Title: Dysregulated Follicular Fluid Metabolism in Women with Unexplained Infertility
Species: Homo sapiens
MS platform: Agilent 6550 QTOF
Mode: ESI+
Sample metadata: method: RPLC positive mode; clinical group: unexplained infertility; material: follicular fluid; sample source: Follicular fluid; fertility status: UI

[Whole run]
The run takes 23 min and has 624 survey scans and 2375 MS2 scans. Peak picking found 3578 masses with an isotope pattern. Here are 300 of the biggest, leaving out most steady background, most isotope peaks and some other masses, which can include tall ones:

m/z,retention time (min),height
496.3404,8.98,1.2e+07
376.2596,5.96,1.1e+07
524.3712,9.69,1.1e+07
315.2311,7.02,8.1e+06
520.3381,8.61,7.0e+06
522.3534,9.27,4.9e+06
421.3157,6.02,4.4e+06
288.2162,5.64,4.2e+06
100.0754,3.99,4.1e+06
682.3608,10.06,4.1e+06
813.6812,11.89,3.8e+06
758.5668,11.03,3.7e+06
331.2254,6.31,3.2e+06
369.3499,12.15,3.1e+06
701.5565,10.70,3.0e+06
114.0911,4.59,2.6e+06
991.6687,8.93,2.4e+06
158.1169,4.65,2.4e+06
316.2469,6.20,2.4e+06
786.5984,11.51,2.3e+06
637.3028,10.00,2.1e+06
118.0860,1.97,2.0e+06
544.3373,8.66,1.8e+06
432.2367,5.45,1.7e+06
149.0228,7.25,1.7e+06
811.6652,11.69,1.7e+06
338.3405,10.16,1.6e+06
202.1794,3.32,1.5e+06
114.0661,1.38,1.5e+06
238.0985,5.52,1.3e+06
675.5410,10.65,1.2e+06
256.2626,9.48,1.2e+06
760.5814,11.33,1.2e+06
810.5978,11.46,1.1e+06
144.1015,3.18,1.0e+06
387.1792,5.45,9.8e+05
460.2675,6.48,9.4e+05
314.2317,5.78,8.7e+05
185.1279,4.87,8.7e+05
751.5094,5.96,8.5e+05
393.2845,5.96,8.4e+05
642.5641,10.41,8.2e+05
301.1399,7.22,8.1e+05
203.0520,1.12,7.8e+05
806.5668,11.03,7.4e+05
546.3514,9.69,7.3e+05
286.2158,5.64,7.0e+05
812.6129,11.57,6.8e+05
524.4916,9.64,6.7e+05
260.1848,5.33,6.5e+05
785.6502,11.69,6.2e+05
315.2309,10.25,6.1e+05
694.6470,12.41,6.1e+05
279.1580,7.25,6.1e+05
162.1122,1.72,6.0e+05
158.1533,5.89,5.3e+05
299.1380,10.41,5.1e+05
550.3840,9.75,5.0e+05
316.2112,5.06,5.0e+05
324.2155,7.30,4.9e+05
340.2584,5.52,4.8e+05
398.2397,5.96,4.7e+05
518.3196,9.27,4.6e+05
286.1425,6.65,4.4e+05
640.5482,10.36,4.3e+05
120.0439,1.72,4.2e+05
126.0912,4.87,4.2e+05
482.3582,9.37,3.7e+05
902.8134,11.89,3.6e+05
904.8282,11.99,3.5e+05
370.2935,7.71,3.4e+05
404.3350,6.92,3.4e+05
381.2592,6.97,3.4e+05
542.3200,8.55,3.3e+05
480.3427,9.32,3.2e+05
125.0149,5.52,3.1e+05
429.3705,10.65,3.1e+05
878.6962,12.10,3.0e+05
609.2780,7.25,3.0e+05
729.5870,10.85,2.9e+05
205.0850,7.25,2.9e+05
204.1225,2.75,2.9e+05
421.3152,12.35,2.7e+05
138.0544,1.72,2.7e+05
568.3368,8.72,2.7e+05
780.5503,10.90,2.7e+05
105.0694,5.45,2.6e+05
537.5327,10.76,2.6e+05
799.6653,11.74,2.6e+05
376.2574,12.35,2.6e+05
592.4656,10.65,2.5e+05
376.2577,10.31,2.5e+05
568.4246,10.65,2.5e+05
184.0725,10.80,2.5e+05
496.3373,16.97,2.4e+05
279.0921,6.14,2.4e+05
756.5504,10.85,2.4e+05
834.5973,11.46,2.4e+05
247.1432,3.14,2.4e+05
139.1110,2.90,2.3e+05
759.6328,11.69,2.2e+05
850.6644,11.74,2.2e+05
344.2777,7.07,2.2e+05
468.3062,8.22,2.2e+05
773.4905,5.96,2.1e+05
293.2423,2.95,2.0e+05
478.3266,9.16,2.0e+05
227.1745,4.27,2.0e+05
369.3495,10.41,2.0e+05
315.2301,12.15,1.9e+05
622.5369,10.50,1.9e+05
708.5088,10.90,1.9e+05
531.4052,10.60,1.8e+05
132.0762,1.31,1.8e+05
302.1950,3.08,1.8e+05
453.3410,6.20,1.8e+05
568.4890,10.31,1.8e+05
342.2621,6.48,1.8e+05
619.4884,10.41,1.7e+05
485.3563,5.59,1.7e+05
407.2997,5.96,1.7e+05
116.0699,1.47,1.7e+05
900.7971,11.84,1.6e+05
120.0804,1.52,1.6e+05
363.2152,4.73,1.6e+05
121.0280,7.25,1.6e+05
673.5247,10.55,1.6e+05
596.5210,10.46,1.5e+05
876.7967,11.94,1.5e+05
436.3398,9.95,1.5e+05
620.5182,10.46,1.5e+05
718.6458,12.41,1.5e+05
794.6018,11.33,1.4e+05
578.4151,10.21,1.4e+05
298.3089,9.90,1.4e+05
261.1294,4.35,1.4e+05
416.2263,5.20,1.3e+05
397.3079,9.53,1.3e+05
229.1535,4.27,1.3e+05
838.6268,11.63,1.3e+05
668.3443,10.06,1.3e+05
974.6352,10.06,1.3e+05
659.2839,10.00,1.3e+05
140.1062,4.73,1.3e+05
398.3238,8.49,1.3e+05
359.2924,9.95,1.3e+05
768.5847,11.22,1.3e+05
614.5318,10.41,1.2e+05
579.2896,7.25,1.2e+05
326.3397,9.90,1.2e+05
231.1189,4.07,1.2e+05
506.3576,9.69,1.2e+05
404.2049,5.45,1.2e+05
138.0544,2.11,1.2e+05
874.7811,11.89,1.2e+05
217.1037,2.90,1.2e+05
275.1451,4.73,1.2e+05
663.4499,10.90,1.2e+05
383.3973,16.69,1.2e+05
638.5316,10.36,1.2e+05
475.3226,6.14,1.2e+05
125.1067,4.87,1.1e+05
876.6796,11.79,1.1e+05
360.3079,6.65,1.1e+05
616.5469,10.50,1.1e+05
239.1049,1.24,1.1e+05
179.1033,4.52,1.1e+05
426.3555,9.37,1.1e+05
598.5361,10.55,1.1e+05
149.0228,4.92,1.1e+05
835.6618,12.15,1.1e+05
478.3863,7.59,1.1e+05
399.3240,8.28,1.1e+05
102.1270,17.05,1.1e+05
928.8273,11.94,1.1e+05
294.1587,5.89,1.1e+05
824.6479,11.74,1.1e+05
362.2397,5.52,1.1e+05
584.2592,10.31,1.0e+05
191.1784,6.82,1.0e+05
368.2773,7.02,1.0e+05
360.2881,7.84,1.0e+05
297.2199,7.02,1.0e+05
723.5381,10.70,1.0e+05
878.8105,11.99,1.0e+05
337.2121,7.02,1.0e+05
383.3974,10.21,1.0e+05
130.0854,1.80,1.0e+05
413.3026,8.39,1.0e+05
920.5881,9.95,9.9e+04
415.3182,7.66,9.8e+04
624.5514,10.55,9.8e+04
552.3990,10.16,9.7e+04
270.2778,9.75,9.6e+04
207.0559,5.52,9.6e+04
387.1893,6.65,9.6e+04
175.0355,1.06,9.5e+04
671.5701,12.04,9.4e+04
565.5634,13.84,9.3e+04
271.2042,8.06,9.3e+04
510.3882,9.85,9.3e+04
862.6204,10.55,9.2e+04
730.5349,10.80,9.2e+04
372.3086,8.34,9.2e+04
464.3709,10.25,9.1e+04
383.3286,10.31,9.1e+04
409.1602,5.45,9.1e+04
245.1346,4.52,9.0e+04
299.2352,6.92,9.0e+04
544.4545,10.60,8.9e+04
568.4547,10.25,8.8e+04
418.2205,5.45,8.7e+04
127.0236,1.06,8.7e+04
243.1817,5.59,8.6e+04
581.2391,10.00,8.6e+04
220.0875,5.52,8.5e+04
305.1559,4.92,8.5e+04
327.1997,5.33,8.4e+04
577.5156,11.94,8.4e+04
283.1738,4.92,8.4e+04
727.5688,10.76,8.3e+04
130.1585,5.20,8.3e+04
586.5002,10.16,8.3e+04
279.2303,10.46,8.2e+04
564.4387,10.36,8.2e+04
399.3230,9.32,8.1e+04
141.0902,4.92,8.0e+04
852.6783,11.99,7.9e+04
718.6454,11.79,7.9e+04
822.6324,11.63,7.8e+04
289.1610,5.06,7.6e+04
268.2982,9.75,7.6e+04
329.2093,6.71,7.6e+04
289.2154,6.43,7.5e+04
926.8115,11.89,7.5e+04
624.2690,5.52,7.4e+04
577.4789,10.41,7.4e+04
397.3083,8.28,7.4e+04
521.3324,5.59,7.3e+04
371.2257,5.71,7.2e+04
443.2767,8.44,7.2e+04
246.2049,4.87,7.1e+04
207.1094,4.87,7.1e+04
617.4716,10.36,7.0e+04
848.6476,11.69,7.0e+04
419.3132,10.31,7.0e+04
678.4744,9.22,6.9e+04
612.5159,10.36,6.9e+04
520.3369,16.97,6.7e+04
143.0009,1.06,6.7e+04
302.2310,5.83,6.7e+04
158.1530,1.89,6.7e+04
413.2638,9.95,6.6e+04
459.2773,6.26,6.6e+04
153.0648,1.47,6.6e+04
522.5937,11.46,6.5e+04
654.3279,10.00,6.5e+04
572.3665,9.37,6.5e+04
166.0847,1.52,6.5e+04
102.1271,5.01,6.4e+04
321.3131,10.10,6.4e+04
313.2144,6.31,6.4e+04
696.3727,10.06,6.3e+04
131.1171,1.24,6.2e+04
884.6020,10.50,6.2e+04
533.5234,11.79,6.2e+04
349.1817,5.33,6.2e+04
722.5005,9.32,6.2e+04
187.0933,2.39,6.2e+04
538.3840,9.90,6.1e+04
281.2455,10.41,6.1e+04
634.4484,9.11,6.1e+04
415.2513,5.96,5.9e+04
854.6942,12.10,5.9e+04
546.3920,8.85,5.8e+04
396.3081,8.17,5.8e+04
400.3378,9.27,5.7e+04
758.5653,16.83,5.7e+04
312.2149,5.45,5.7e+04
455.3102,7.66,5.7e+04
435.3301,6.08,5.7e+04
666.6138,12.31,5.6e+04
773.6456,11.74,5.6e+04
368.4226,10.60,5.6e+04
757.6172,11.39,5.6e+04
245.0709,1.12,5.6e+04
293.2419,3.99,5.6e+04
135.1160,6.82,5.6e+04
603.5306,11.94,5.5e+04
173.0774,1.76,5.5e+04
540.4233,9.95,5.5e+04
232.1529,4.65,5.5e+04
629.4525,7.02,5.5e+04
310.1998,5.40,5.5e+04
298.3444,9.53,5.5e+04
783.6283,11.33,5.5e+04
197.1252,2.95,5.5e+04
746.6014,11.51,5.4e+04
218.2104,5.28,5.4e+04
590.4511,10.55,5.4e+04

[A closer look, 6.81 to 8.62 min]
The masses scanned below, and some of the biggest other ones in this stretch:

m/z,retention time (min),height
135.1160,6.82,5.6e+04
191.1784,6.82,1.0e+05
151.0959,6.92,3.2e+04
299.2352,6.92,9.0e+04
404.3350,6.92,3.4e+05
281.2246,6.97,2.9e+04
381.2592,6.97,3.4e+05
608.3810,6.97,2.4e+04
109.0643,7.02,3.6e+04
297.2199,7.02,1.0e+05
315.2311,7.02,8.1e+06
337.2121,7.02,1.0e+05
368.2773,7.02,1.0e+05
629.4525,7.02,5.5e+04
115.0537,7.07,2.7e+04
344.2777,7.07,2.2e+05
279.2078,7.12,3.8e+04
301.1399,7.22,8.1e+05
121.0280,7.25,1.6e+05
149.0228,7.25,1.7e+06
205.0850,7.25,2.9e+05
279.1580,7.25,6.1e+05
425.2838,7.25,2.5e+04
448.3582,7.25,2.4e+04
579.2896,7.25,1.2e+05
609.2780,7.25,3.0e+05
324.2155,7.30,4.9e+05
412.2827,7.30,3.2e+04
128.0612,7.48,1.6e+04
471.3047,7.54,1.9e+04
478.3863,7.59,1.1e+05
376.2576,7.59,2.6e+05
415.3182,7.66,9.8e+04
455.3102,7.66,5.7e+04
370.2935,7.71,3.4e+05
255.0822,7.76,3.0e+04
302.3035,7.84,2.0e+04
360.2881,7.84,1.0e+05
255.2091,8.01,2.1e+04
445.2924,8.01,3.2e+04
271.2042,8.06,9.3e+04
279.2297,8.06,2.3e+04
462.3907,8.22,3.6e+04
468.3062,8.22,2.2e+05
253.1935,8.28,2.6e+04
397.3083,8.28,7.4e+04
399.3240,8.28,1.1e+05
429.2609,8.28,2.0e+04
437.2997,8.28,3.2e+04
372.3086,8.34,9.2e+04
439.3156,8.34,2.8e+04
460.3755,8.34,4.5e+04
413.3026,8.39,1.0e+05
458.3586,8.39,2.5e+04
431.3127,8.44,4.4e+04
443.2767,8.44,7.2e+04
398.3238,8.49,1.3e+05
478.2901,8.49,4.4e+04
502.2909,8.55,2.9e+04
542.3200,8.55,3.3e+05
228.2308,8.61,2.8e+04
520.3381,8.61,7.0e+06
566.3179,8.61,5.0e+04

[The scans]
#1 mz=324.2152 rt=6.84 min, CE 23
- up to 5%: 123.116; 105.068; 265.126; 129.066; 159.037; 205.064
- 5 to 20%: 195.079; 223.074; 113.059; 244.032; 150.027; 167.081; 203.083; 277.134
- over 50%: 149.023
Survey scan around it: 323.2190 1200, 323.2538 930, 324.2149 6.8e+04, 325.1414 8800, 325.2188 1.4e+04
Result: Tentatively Dipentyl phthalate, CCCCCOC(=O)c1ccccc1C(=O)OCCCCC or a related isomer (C18H26O4, [M+NH4]+). Likely class: Benzene and substituted derivatives.
Possible structures for C18H26O4 [M+NH4]+ (probability):
- 0.25 Dipentyl phthalate, CCCCCOC(=O)c1ccccc1C(=O)OCCCCC
- 0.04 1-O-butyl 2-O-hexan-3-yl benzene-1,2-dicarboxylate, CCCCOC(=O)c1ccccc1C(=O)OC(CC)CCC
- 0.71 none of these
Annotated peaks:
- 113.059: C6H9O2+
- 123.116: C9H15+
- 149.023: C8H5O3+

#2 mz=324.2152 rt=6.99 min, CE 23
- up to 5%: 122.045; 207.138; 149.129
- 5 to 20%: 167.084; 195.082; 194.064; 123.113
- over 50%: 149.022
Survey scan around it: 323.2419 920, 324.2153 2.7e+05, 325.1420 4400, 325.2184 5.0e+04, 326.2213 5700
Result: Ion formula C18H30NO4+; adduct and structure open. Likely class: Benzene and substituted derivatives.
Annotated peaks:
- 149.022: C8H5O3+
- 167.084: C13H11+

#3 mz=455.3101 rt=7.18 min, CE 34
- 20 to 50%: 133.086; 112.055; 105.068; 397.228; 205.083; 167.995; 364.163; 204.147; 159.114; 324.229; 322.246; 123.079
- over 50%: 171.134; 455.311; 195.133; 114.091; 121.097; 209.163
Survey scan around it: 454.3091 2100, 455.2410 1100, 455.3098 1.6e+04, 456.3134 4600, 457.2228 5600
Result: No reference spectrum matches. No confident formula. Small ions: 133.086 C6H13O3+, 114.091 C6H12NO+. Commonly read as 133.086 (polyethylene glycol unit), though other structures fit.

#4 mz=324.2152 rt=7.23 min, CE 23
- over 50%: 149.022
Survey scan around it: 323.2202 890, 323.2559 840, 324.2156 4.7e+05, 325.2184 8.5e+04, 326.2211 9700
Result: Ion formula C18H30NO4+; adduct and structure open. Likely class: Benzene and substituted derivatives.
Annotated peaks:
- 149.022: C8H5O3+

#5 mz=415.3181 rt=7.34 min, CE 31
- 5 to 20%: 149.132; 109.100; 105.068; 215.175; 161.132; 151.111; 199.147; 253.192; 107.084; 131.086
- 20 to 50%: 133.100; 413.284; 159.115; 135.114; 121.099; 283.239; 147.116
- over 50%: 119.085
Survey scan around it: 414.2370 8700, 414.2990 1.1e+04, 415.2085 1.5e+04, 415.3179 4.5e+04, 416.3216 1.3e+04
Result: Ion formula C27H43O3+; adduct and structure open.
Annotated peaks:
- 107.084: C8H11+
- 109.100: C8H13+
- 119.085: C9H11+
- 133.100: C10H13+
- 147.116: C11H15+
- 149.132: C11H17+
- 151.111: C10H15O+
- 159.115: C12H15+
- 161.132: C12H17+
- 199.147: C15H19+
- 283.239: C21H31+ (C6H12O3 lost)

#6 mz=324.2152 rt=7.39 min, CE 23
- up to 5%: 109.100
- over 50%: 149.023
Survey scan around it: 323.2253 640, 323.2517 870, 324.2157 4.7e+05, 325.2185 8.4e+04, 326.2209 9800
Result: Ion formula C18H30NO4+; adduct and structure open. Likely class: Benzene and substituted derivatives.
Possible structures for C18H26O4 [M+NH4]+ (probability):
- 0.13 Dipentyl phthalate, CCCCCOC(=O)c1ccccc1C(=O)OCCCCC
- 0.87 none of these
Annotated peaks:
- 109.100: C8H13+
- 149.023: C8H5O3+

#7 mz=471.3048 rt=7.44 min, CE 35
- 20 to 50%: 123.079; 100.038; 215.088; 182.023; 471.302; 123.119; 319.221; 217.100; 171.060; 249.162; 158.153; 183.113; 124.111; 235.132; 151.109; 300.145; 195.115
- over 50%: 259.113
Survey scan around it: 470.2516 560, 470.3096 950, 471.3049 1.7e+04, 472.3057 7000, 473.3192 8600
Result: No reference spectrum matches. No confident formula. Small ions: 124.111 C8H14N+.

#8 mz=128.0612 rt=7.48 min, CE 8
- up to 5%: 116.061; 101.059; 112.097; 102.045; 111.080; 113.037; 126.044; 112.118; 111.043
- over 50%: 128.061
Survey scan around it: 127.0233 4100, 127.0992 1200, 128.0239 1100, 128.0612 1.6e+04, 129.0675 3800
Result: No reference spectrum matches. No confident formula.

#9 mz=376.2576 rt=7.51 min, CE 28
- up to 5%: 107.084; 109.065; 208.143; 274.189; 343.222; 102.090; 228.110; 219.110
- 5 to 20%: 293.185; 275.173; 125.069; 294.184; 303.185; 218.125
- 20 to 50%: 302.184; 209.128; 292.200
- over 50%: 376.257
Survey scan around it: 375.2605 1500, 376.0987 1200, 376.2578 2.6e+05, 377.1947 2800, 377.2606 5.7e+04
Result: [M+H]+ of C21H33N3O3; best candidate, uncertain: CC(C)(C)C(=O)Nc1cc(NC(=O)C(C)(C)C)cc(NC(=O)C(C)(C)C)c1. Likely class: Benzene and substituted derivatives.
Possible structures for C21H33N3O3 [M+H]+ (probability):
- 0.50 CC(C)(C)C(=O)Nc1cc(NC(=O)C(C)(C)C)cc(NC(=O)C(C)(C)C)c1
- 0.50 none of these
Annotated peaks:
- 102.090: C5H12NO+
- 107.084: C8H11+
- 109.065: C7H9O+
- 208.143: C11H18N3O+ (C10H16O2 lost)
- 209.128: C11H17N2O2+ (C10H17NO lost)
- 274.189: C16H24N3O+ (C5H10O2 lost)
- 275.173: C16H23N2O2+ (C5H11NO lost)
- 292.200: C16H26N3O2+ (C5H8O lost)
- 293.185: C16H25N2O3+ (C5H9N lost)
- 294.184: C20H24NO+
- 302.184: C17H24N3O2+ (C4H10O lost)
- 376.257: C21H34N3O3+ precursor

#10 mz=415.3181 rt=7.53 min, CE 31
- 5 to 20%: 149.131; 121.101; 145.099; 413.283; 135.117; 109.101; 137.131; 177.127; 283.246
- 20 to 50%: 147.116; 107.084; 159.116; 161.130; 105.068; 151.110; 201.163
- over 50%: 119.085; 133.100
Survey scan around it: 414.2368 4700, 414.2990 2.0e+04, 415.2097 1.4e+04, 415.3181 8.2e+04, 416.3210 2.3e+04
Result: Ion formula C27H43O3+; adduct and structure open.
Annotated peaks:
- 105.068: C8H9+
- 107.084: C8H11+
- 109.101: C8H13+
- 119.085: C9H11+
- 121.101: C9H13+
- 133.100: C10H13+
- 135.117: C10H15+
- 137.131: C10H17+
- 145.099: C11H13+
- 147.116: C11H15+
- 149.131: C11H17+
- 151.110: C10H15O+
- 159.116: C12H15+
- 177.127: C12H17O+
- 201.163: C15H21+

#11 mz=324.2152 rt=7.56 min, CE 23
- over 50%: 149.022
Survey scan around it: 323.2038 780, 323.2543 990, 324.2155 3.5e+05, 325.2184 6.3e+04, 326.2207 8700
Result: Ion formula C18H30NO4+; adduct and structure open.
Annotated peaks:
- 149.022: C8H5O3+

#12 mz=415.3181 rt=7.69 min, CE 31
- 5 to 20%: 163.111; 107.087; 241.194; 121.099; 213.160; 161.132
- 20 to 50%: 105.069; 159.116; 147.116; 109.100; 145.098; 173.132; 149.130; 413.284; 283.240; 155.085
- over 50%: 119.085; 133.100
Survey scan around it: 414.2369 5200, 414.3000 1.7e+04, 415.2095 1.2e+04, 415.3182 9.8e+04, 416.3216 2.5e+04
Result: Ion formula C27H43O3+; adduct and structure open.
Annotated peaks:
- 105.069: C8H9+
- 109.100: C8H13+
- 119.085: C9H11+
- 133.100: C10H13+
- 147.116: C11H15+
- 155.085: C12H11+
- 159.116: C12H15+
- 161.132: C12H17+
- 163.111: C11H15O+
- 173.132: C13H17+
- 241.194: C18H25+ (C9H18O3 lost)
- 283.240: C21H31+ (C6H12O3 lost)

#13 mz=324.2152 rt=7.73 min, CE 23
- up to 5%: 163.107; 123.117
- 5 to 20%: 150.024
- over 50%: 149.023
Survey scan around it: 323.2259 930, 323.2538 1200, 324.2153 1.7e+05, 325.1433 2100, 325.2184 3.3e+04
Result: Ion formula C18H30NO4+; adduct and structure open. Likely class: Benzene and substituted derivatives.
Annotated peaks:
- 149.023: C8H5O3+

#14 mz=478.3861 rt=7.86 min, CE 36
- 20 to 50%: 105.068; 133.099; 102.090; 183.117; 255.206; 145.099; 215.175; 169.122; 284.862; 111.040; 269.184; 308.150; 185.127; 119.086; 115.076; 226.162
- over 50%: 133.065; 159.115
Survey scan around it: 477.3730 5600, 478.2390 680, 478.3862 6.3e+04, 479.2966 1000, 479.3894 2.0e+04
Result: Tentative composition C29H52NO4+. This scan alone may not settle the call. Some main peaks are unassigned, so the spectrum may be mixed.

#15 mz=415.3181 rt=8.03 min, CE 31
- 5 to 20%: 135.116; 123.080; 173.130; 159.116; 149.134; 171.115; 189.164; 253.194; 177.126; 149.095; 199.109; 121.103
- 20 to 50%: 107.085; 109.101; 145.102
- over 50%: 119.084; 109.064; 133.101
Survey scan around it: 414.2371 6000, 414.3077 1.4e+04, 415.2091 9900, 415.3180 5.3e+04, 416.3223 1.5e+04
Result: C27H43O3+; most likely C27H42O3 as [M+H]+. No structure assigned. Likely class: Steroids and steroid derivatives.
Annotated peaks:
- 107.085: C8H11+
- 109.064: C7H9O+
- 109.101: C8H13+
- 119.084: C9H11+
- 123.080: C8H11O+
- 133.101: C10H13+
- 135.116: C10H15+
- 149.095: C10H13O+
- 159.116: C12H15+
- 171.115: C13H15+
- 177.126: C12H17O+
- 253.194: C19H25+ (C8H18O3 lost)

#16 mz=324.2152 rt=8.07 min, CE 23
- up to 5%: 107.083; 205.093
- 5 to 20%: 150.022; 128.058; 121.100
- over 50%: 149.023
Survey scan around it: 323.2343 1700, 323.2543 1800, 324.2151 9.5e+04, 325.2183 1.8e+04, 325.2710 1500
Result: Ion formula C18H30NO4+; adduct and structure open. Likely class: Benzene and substituted derivatives.
Annotated peaks:
- 121.100: C9H13+
- 149.023: C8H5O3+

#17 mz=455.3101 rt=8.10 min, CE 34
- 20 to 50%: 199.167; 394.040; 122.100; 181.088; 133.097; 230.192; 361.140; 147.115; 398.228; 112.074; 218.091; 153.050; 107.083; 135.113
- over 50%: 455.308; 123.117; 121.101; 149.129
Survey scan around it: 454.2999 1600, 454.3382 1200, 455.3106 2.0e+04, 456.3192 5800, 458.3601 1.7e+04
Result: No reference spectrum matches. No confident formula. Small ions: 121.101 C9H13+.

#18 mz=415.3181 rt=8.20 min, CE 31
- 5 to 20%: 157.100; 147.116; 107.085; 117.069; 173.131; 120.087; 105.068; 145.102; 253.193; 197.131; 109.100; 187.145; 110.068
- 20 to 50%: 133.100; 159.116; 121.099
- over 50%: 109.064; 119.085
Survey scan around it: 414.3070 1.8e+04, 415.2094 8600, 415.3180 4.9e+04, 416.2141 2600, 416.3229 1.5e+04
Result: C27H43O3+; most likely C27H42O3 as [M+H]+. No structure assigned. Likely class: Steroids and steroid derivatives.
Annotated peaks:
- 105.068: C8H9+
- 107.085: C8H11+
- 109.064: C7H9O+
- 109.100: C8H13+
- 117.069: C9H9+
- 119.085: C9H11+
- 133.100: C10H13+
- 147.116: C11H15+
- 157.100: C12H13+
- 159.116: C12H15+
- 173.131: C13H17+
- 197.131: C15H17+
- 253.193: C19H25+ (C8H18O3 lost)

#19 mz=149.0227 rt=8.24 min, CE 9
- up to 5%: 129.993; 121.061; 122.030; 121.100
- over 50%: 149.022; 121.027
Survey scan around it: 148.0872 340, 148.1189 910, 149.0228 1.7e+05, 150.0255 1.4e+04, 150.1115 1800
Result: Ion formula C8H5O3+; adduct and structure open. This scan alone may not settle the call.
Annotated peaks:
- 121.027: C7H5O2+ (CO lost)
- 149.022: C8H5O3+ precursor

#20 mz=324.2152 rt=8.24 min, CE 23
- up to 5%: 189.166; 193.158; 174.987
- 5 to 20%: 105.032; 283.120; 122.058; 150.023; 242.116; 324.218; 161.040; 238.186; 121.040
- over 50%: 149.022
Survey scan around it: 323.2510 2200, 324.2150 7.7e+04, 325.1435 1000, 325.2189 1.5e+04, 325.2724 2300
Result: Tentative composition C18H30NO4+.
Annotated peaks:
- 105.032: C7H5O+
- 149.022: C8H5O3+
- 193.158: C13H21O+ (C5H9NO3 lost)
- 324.218: C18H30NO4+ precursor

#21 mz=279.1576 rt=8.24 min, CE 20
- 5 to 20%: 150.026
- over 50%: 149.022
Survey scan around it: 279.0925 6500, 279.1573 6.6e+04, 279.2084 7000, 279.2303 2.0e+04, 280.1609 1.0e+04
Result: [M+H]+ of C16H22O4; probably Dibutyl phthalate, CCCCOC(=O)c1ccccc1C(=O)OCCCC or a near isomer. Likely class: Benzene and substituted derivatives.
Annotated peaks:
- 149.022: C8H5O3+ (C8H18O lost)

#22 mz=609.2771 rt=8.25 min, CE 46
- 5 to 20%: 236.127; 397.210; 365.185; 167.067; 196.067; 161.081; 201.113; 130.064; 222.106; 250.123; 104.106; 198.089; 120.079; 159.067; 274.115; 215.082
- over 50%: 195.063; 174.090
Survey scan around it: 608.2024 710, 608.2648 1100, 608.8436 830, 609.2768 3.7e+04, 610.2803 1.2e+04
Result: Tentative: Reserpine (C33H40N2O9, [M+H]+), COC(=O)C1C2CC3c4[nH]c5cc(OC)ccc5c4CCN3CC2CC(OC(=O)c2cc(OC)c(OC)c(OC)c2)C1OC, or a close isomer. Class: Alkaloids and derivatives / Yohimbine alkaloids.
Annotated peaks:
- 174.090: C11H12NO+
- 195.063: C10H11O4+
- 236.127: C13H18NO3+
- 365.185: C22H25N2O3+
- 397.210: C23H29N2O4+

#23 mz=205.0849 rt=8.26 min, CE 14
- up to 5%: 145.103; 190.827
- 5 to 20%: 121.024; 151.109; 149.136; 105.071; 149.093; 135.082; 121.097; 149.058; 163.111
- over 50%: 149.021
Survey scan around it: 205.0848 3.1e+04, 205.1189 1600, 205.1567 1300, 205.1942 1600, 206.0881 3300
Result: Ion formula C12H13O3+; adduct and structure open. This scan alone may not settle the call. Some main peaks are unassigned, so the spectrum may be mixed.

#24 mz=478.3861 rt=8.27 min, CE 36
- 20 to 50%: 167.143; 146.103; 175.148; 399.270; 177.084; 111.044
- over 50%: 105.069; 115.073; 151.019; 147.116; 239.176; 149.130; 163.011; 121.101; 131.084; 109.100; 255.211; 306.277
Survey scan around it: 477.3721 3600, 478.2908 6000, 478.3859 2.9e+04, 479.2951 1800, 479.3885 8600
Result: Tentative composition C29H52NO4+. Some main peaks are unassigned, so the spectrum may be mixed.

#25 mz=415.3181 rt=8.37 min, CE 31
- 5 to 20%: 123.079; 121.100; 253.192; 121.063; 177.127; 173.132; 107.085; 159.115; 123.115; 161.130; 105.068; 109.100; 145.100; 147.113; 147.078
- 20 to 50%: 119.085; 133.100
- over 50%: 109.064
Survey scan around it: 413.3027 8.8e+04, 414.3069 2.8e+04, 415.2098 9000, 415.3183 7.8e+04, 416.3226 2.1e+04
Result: C27H43O3+; most likely C27H42O3 as [M+H]+. No structure assigned. Likely class: Steroids and steroid derivatives.
Annotated peaks:
- 107.085: C8H11+
- 109.064: C7H9O+
- 109.100: C8H13+
- 119.085: C9H11+
- 121.063: C8H9O+
- 121.100: C9H13+
- 123.079: C8H11O+
- 123.115: C9H15+
- 133.100: C10H13+
- 145.100: C11H13+
- 159.115: C12H15+
- 173.132: C13H17+
- 177.127: C12H17O+

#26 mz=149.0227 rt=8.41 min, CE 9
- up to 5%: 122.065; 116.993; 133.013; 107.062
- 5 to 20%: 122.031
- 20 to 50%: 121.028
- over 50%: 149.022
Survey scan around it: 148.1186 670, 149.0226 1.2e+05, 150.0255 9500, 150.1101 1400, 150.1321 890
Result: Tentative composition C8H5O3+. May be an in-source fragment.
Annotated peaks:
- 121.028: C7H5O2+ (CO lost)
- 149.022: C8H5O3+ precursor

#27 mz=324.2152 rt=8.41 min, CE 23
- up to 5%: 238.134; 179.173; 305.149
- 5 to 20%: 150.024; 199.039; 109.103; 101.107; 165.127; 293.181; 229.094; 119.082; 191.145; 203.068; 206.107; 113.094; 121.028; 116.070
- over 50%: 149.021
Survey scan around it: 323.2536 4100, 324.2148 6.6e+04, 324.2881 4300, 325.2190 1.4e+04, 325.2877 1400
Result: Tentative composition C18H30NO4+. Some main peaks are unassigned, so the spectrum may be mixed.

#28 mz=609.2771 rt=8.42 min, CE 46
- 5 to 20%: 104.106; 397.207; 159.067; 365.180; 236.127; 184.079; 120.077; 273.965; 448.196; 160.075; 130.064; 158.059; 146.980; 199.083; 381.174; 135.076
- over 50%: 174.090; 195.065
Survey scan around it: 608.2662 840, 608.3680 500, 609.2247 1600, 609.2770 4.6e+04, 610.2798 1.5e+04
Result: Tentative: Reserpine (C33H40N2O9, [M+H]+), COC(=O)C1C2CC3c4[nH]c5cc(OC)ccc5c4CCN3CC2CC(OC(=O)c2cc(OC)c(OC)c(OC)c2)C1OC, or a close isomer. Class: Alkaloids and derivatives / Yohimbine alkaloids.
Annotated peaks:
- 159.067: C10H9NO+•
- 160.075: C10H10NO+
- 174.090: C11H12NO+
- 195.065: C10H11O4+
- 236.127: C13H18NO3+
- 448.196: C23H30NO8+ (C10H11NO lost)

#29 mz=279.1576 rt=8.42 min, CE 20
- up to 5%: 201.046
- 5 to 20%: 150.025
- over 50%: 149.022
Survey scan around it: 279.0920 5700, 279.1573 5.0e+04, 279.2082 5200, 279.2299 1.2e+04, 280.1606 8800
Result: [M+H]+ of C16H22O4; probably Dibutyl phthalate, CCCCOC(=O)c1ccccc1C(=O)OCCCC or a near isomer. Likely class: Benzene and substituted derivatives.
Annotated peaks:
- 149.022: C8H5O3+ (C8H18O lost)

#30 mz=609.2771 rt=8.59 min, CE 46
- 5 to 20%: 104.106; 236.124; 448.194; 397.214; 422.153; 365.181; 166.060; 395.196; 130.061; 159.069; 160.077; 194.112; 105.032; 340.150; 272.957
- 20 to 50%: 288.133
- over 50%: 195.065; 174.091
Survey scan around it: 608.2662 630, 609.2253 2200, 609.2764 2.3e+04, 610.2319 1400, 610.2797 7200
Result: Likely Reserpine, COC(=O)C1C2CC3c4[nH]c5cc(OC)ccc5c4CCN3CC2CC(OC(=O)c2cc(OC)c(OC)c(OC)c2)C1OC (C33H40N2O9, [M+H]+).
Possible structures for C33H40N2O9 [M+H]+ (probability):
- 0.72 Reserpine, COC(=O)C1C2CC3c4[nH]c5cc(OC)ccc5c4CCN3CC2CC(OC(=O)c2cc(OC)c(OC)c(OC)c2)C1OC
- 0.22 Methoserpidine, COC(=O)C1C2CC3c4[nH]c5ccc(OC)cc5c4CCN3CC2CC(OC(=O)c2cc(OC)c(OC)c(OC)c2)C1OC
- 0.06 none of these
Annotated peaks:
- 104.106: C5H14NO+
- 105.032: C7H5O+ benzoyl
- 174.091: C11H12NO+
- 195.065: C10H11O4+
- 288.133: C17H20O4+•
- 365.181: C19H27NO6+•
- 395.196: C23H27N2O4+
- 448.194: C23H30NO8+ (C10H11NO lost)

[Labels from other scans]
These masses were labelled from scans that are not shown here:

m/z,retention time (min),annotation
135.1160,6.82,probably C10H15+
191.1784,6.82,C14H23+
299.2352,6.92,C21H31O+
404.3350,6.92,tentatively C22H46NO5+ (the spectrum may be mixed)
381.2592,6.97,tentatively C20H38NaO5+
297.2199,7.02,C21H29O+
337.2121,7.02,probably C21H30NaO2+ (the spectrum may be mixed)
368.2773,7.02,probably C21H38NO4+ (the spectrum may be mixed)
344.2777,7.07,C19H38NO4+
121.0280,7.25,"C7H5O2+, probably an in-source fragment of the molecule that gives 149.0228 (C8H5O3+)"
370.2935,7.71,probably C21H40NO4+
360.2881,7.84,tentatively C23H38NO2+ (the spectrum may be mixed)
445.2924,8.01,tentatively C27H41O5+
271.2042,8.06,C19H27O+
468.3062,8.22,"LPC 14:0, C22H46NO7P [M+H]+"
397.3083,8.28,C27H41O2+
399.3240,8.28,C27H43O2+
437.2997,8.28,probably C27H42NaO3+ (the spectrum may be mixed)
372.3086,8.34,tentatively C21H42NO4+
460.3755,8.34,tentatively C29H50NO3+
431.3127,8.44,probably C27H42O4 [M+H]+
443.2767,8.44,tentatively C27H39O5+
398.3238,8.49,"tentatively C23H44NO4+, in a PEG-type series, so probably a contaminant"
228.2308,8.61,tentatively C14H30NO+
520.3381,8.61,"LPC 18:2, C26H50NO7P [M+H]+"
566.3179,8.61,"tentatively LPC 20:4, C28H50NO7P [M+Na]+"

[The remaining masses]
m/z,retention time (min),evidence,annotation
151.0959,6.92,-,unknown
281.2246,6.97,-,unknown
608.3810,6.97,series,"likely an ethoxylated polymer, one of a series with steps of C2H4O"
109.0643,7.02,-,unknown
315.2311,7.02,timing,probably [M+H]+ of the molecule that gives 337.2121 (C21H30O2)
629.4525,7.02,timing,probably [2M+H]+ of the molecule that gives 337.2121 (C21H30O2)
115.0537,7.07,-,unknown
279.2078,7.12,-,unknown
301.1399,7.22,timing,"probably [M+Na]+ of the molecule that gives 279.1580 (likely Dibutyl phthalate or an isomer), usually a lab contaminant"
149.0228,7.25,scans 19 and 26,probably C8H5O3+
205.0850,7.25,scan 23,probably C12H13O3+ (the spectrum may be mixed)
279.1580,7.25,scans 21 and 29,"likely Dibutyl phthalate or an isomer, C16H22O4 [M+H]+, usually a lab contaminant"
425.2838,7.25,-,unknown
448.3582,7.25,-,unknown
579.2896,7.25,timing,"probably [2M+Na]+ of the molecule that gives 279.1580 (likely Dibutyl phthalate or an isomer), usually a lab contaminant"
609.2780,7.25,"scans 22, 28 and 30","likely Reserpine, C33H40N2O9 [M+H]+, often an added standard"
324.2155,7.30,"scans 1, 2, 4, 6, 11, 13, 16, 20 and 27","tentatively Dipentyl phthalate or an isomer, C18H26O4 [M+NH4]+, usually a lab contaminant"
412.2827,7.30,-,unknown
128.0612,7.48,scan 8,unknown
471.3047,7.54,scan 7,unknown
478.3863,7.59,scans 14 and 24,tentatively C29H52NO4+ (the spectrum may be mixed)
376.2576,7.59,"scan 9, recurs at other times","tentatively CC(C)(C)C(=O)Nc1cc(NC(=O)C(C)(C)C)cc(NC(=O)C(C)(C)C)c1, C21H33N3O3 [M+H]+, usually a lab contaminant (perhaps background, or a peak's tail)"
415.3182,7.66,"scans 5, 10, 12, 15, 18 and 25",probably C27H42O3 [M+H]+
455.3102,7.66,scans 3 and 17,unknown
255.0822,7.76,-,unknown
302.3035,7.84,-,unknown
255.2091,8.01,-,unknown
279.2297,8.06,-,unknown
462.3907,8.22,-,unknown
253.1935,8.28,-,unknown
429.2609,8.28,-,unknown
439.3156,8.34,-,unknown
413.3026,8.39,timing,probably [M+H-H2O]+ of the molecule that gives 431.3127 (C27H42O4)
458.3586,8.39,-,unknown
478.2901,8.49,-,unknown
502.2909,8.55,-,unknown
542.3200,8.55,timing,probably [M+Na]+ of the molecule that gives 520.3381 (LPC 18:2)

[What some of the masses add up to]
- At 7.02 min, 3 masses probably come from one molecule, C21H30O2: 337.2121 [M+Na]+, 315.2311 [M+H]+ and 629.4525 [2M+H]+.
- At 7.25 min, 3 masses probably come from one molecule, likely Dibutyl phthalate or an isomer (C16H22O4), usually a lab contaminant: 279.1580 [M+H]+, 301.1399 [M+Na]+ and 579.2896 [2M+Na]+.
- At 8.44 min, 2 masses probably come from one molecule, C27H42O4: 431.3127 [M+H]+ and 413.3026 [M+H-H2O]+.
- At 8.61 min, 2 masses probably come from one molecule, LPC 18:2 (C26H50NO7P): 520.3381 [M+H]+ and 542.3200 [M+Na]+.